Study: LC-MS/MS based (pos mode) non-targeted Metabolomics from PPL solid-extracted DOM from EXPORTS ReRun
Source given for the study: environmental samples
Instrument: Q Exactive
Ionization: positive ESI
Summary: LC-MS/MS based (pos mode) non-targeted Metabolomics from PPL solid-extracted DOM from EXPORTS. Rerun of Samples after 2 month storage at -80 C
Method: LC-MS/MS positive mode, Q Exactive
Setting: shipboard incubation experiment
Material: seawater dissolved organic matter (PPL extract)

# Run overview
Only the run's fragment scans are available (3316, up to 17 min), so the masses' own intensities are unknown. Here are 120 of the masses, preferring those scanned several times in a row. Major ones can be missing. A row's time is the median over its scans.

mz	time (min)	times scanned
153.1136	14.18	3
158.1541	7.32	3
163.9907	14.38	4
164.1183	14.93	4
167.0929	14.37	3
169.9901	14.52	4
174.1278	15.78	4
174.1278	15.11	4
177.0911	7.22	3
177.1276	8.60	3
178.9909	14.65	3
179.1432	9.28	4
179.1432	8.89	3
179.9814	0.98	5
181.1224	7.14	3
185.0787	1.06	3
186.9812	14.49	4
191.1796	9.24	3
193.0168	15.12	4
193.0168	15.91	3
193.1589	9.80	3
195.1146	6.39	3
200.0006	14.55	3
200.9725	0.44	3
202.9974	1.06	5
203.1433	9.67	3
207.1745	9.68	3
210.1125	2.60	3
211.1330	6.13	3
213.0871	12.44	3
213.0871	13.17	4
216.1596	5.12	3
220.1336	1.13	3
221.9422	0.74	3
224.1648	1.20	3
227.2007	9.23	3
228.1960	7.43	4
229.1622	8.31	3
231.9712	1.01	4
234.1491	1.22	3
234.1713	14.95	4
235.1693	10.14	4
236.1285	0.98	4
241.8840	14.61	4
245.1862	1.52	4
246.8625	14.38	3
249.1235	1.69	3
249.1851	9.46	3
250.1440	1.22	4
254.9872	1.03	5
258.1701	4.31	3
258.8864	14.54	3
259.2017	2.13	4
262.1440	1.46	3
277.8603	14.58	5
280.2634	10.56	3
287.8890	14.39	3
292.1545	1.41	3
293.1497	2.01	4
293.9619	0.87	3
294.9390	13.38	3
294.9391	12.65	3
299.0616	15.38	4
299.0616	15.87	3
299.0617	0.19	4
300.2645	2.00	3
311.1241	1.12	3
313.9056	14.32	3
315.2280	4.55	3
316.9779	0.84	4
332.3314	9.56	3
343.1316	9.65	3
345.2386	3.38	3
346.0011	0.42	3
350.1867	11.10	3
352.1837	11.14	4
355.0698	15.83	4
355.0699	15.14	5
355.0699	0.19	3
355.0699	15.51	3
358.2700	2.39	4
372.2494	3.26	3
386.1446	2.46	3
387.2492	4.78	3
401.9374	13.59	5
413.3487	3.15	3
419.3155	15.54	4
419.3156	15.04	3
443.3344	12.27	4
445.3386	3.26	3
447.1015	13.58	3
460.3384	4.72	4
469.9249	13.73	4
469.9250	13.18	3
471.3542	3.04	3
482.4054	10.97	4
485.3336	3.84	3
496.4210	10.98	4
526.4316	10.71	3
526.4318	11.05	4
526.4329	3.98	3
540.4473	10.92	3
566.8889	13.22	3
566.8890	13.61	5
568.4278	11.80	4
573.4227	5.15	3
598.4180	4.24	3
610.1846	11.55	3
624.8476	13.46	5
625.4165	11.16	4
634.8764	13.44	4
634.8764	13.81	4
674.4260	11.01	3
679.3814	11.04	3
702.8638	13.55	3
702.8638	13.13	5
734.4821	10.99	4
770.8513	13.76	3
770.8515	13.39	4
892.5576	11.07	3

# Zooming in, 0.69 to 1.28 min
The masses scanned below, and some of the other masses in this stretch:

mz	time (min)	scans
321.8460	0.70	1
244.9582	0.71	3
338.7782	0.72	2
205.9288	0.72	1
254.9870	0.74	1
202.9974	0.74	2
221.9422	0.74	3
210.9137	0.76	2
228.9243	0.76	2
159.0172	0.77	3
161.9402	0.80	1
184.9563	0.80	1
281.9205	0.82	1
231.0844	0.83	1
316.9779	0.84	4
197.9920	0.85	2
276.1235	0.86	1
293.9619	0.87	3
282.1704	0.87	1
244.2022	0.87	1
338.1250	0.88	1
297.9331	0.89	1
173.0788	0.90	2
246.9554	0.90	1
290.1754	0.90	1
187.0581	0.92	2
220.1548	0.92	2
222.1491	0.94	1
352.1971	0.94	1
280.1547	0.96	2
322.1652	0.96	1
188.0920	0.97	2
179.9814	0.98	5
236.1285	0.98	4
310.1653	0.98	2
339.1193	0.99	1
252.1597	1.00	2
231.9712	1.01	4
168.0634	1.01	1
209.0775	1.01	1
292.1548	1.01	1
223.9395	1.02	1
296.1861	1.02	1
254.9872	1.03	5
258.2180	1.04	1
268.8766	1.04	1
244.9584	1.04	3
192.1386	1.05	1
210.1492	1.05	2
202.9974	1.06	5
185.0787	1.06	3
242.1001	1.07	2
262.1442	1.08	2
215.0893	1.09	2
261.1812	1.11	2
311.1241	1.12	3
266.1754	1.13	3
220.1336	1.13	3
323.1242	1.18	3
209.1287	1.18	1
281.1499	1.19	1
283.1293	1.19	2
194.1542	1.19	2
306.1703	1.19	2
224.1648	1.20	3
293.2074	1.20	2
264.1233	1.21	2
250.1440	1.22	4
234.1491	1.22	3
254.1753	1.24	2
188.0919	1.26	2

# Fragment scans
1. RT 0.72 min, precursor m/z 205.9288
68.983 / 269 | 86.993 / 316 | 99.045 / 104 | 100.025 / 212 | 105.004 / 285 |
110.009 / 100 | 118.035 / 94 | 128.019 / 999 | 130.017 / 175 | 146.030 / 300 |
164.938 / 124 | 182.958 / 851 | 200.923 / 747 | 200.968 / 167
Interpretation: No confident formula. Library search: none.

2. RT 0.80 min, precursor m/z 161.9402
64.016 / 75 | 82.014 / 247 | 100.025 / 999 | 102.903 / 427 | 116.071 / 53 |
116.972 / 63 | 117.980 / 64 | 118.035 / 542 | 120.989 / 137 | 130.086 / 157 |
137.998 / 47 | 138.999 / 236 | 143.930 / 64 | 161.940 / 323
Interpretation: No confident formula. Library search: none.

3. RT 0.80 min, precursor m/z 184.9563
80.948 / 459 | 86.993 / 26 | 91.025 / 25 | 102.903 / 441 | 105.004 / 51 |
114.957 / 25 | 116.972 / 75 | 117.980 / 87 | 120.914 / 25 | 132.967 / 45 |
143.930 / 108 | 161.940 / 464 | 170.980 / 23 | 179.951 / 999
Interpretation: Reads as inorganic or metal-containing ion.

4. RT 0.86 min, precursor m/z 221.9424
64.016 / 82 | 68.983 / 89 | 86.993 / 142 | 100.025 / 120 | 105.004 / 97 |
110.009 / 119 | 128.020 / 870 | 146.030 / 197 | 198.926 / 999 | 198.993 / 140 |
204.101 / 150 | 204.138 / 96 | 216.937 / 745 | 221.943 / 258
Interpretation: Reads as metal adduct ion.

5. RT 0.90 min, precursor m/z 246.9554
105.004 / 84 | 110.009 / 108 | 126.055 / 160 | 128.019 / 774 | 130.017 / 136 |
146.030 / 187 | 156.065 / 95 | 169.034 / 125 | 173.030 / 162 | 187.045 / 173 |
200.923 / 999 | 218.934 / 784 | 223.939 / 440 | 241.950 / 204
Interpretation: Reads as inorganic or metal-containing ion. A better scan would help confirm this.

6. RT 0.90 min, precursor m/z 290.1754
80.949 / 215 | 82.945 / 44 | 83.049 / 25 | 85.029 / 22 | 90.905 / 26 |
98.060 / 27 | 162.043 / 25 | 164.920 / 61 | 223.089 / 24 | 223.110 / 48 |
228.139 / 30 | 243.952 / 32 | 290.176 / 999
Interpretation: Ion formula probably C17H24NO3+. Another ion of the same compound would help confirm this.

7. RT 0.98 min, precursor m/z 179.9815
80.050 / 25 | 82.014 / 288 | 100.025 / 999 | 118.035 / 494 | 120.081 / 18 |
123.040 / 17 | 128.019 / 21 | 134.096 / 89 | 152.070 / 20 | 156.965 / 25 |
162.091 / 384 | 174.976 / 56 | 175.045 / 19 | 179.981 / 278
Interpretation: Neutral losses: SO3 to 100.025. No confident formula. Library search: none.

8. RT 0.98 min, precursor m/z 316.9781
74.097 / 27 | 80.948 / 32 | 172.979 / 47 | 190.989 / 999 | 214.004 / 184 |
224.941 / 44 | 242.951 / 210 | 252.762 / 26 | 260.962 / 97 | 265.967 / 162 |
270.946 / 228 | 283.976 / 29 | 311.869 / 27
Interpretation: Reads as inorganic or metal-containing ion.

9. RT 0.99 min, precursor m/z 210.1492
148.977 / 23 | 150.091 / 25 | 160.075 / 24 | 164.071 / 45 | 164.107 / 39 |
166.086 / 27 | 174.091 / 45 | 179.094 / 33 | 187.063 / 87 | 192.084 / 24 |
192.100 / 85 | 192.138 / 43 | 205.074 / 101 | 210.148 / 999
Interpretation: Ion formula probably C12H20NO2+. A better scan would help confirm this.

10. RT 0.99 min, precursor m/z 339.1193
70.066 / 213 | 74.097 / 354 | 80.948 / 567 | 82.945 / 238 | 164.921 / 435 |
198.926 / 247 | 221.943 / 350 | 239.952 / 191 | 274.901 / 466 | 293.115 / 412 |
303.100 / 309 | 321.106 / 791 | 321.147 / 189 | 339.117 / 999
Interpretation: Ion formula probably C15H19N2O7+. A better scan would help confirm this.

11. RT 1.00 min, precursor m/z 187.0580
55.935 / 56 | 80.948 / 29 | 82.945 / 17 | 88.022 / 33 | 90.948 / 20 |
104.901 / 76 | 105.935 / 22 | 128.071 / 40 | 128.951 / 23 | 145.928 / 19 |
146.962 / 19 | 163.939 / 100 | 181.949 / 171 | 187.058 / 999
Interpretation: Ion formula probably C6H12NaO5+. The call may need more than this one scan.

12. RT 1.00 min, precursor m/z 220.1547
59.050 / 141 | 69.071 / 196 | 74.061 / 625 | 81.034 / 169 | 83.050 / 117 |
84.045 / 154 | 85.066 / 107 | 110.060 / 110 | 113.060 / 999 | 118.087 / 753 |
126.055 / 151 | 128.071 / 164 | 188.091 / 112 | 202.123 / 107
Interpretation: Ion formula probably C10H22NO4+.
Fragment ions:
118.087: C5H12NO2+
113.060: C6H9O2+
110.060: C6H8NO+
85.066: C5H9O+
84.045: C4H6NO+
83.050: C5H7O+
81.034: C5H5O+
74.061: C3H8NO+
69.071: C5H9+
59.050: C3H7O+

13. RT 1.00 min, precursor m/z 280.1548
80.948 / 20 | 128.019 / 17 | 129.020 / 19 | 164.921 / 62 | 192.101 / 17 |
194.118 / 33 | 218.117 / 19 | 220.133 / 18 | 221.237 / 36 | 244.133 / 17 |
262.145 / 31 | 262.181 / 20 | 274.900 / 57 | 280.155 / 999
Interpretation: Ion formula probably C15H22NO4+.

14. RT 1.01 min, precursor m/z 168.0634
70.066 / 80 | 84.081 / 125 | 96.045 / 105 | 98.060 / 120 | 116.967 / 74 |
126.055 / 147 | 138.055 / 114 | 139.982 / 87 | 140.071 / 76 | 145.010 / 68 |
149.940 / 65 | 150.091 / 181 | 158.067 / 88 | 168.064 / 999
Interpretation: Fragments with one fitting formula: 126.055 C6H8NO2+, 98.060 C5H8NO+, 96.045 C5H6NO+, 84.081 C5H10N+, 70.066 C4H8N+. Possible markers: 84.081 (lysine or pipecolate immonium), 70.066 (proline immonium). No confident formula. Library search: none.

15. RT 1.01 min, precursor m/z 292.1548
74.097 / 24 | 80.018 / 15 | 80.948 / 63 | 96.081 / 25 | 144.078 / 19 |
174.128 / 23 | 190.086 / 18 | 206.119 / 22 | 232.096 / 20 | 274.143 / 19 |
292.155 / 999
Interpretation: Ion formula probably C16H22NO4+.

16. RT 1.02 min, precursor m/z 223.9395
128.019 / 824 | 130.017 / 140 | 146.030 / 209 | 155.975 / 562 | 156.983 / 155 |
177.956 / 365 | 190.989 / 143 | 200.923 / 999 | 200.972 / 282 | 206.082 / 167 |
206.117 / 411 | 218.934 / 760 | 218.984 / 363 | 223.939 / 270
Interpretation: No confident formula. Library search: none.

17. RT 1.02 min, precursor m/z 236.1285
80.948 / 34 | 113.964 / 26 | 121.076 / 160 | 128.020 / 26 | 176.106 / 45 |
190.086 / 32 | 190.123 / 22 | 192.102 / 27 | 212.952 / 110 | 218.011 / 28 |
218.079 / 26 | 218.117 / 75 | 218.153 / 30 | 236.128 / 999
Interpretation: Ion formula C13H18NO3+; adduct and structure open. A better scan would help confirm this.

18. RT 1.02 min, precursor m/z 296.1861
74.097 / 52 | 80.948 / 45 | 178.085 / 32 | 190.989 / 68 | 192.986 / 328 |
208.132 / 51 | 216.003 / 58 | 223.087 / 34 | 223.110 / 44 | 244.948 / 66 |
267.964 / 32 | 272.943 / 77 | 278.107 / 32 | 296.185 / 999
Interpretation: Ion formula probably C16H26NO4+. A better scan would help confirm this.

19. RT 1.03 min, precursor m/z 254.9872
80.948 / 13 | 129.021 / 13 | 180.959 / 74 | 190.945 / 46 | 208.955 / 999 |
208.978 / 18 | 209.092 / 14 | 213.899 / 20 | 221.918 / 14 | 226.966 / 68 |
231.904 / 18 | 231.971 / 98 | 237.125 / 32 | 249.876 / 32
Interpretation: Reads as inorganic or metal-containing ion.

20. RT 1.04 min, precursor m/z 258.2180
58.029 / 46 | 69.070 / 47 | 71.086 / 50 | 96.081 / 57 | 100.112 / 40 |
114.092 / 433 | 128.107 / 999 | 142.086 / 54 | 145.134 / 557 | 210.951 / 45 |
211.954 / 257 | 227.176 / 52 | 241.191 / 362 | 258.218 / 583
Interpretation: Tentatively 6-amino-N-[6-(methylamino)-6-oxohexyl]hexanamide, CNC(=O)CCCCCNC(=O)CCCCCN (C13H27N3O2, [M+H]+).
Candidates for C13H27N3O2 [M+H]+, with the chance of each:
6-amino-N-[6-(methylamino)-6-oxohexyl]hexanamide, CNC(=O)CCCCCNC(=O)CCCCCN, p=57%
none of these, p=43%
Fragment ions:
258.218: C13H28N3O2+ precursor
241.191: C13H25N2O2+
227.176: C12H23N2O2+
145.134: C7H17N2O+
128.107: C7H14NO+
114.092: C6H12NO+
96.081: C6H10N+
71.086: C5H11+
69.070: C5H9+
58.029: C2H4NO+

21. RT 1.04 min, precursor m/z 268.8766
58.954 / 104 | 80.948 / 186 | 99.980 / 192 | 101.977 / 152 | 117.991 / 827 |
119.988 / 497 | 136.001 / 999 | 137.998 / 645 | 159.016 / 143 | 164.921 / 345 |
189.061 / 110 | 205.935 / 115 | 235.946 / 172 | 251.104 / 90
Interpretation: Reads as inorganic or metal-containing ion.

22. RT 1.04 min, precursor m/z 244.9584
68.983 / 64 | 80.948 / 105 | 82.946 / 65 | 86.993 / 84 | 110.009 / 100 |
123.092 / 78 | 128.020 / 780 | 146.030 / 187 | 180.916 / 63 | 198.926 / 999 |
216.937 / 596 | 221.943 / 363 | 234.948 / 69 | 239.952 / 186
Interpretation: Reads as inorganic or metal-containing ion.

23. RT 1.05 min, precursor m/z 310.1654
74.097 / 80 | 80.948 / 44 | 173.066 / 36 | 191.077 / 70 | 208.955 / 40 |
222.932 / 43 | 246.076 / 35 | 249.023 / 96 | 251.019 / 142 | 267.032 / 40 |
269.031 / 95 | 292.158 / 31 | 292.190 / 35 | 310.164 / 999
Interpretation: Ion formula probably C16H24NO5+. A better scan would help confirm this.

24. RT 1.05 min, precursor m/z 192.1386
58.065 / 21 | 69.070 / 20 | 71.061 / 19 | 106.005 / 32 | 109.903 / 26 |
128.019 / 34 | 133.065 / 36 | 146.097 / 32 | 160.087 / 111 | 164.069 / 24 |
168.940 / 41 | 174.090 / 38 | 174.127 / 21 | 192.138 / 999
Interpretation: Ion formula probably C12H18NO+.

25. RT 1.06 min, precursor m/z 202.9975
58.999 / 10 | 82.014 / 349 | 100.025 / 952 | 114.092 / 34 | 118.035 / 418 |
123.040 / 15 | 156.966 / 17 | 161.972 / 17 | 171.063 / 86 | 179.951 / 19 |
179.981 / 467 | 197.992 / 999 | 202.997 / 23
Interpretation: Likely magnesium adduct ion: MgC4H7N2O4S+.

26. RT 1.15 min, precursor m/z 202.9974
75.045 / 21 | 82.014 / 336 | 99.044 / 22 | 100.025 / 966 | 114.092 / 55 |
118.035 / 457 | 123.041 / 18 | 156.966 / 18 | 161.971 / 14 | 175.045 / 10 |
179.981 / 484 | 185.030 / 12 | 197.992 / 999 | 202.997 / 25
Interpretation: Likely magnesium adduct ion: MgC4H7N2O4S+.

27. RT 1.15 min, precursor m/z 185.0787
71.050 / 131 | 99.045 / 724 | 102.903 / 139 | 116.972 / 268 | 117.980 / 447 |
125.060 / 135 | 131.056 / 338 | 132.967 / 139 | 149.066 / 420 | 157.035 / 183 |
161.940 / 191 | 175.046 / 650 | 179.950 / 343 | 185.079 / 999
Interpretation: Fragments with one fitting formula: 71.050 C4H7O+. No confident formula. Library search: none.

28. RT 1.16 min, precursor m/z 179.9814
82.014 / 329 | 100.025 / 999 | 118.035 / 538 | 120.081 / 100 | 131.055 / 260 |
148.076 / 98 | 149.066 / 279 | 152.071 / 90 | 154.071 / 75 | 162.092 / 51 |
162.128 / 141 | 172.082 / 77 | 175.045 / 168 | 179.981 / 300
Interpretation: Neutral losses: SO3 to 100.025. No confident formula. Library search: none.

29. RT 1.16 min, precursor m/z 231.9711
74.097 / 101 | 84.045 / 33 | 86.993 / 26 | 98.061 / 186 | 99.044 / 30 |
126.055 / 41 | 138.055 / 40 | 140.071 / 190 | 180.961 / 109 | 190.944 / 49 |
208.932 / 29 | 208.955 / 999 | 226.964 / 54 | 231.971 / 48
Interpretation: Reads as inorganic or metal-containing ion.

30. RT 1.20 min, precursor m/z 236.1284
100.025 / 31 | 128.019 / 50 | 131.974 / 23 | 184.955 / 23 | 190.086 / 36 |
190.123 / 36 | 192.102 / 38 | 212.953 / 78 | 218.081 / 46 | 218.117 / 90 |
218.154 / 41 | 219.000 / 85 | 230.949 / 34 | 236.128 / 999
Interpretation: Ion formula probably C13H18NO3+.

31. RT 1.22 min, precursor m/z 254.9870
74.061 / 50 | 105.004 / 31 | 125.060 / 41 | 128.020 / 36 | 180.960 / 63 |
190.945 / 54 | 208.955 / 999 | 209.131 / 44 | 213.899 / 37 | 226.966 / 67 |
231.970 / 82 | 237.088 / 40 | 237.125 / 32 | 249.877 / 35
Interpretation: Reads as inorganic or metal-containing ion.

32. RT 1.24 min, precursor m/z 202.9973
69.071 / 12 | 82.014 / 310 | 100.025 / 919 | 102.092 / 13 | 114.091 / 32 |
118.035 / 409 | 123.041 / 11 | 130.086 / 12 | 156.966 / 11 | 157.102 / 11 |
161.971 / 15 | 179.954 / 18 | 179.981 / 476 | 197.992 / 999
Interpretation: Likely magnesium adduct ion: MgC4H7N2O4S+.

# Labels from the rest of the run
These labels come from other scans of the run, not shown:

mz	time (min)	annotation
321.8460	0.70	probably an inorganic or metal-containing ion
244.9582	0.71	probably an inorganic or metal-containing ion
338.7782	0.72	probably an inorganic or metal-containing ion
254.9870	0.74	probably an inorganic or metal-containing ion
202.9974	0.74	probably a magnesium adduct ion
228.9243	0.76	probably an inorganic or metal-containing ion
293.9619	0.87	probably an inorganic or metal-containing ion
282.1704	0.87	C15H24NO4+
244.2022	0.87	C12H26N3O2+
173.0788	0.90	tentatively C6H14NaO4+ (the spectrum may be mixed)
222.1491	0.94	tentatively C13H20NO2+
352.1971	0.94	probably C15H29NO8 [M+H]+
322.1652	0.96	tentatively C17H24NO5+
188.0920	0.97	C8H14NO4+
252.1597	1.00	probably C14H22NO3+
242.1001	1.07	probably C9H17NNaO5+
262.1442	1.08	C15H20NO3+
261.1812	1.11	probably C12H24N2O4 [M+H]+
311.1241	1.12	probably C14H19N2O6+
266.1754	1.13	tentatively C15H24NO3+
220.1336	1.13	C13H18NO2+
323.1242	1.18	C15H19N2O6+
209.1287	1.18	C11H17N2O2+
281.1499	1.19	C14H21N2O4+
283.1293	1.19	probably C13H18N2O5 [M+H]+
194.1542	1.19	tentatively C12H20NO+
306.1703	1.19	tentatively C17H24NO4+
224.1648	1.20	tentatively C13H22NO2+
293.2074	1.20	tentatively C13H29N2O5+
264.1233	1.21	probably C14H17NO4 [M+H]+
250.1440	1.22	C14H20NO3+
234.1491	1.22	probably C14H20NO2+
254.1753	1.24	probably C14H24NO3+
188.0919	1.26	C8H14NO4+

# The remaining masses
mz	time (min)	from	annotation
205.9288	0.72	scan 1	unknown
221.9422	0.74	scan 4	probably a metal adduct ion
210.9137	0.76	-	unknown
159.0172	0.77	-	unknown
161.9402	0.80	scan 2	unknown
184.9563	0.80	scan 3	probably an inorganic or metal-containing ion
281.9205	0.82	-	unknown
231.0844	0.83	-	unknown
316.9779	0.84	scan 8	probably an inorganic or metal-containing ion
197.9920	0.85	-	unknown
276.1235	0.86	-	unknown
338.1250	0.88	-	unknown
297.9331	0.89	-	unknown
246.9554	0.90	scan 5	probably an inorganic or metal-containing ion
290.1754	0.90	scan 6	tentatively C17H24NO3+
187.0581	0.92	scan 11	tentatively C6H12NaO5+
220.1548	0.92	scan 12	tentatively C10H22NO4+
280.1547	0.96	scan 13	tentatively C15H22NO4+
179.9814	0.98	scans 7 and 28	unknown
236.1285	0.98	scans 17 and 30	probably C13H18NO3+
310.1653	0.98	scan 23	tentatively C16H24NO5+
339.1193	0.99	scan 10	tentatively C15H19N2O7+
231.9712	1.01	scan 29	probably an inorganic or metal-containing ion
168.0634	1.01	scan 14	unknown
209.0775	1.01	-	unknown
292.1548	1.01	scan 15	tentatively C16H22NO4+
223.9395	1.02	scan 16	unknown
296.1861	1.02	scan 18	tentatively C16H26NO4+
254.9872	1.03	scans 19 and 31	probably an inorganic or metal-containing ion
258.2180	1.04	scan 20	tentatively 6-amino-N-[6-(methylamino)-6-oxohexyl]hexanamide, C13H27N3O2 [M+H]+, usually a lab contaminant
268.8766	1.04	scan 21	probably an inorganic or metal-containing ion
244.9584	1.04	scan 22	probably an inorganic or metal-containing ion
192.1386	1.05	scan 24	tentatively C12H18NO+
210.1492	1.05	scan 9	tentatively C12H20NO2+
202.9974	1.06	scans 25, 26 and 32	probably a magnesium adduct ion
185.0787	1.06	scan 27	unknown
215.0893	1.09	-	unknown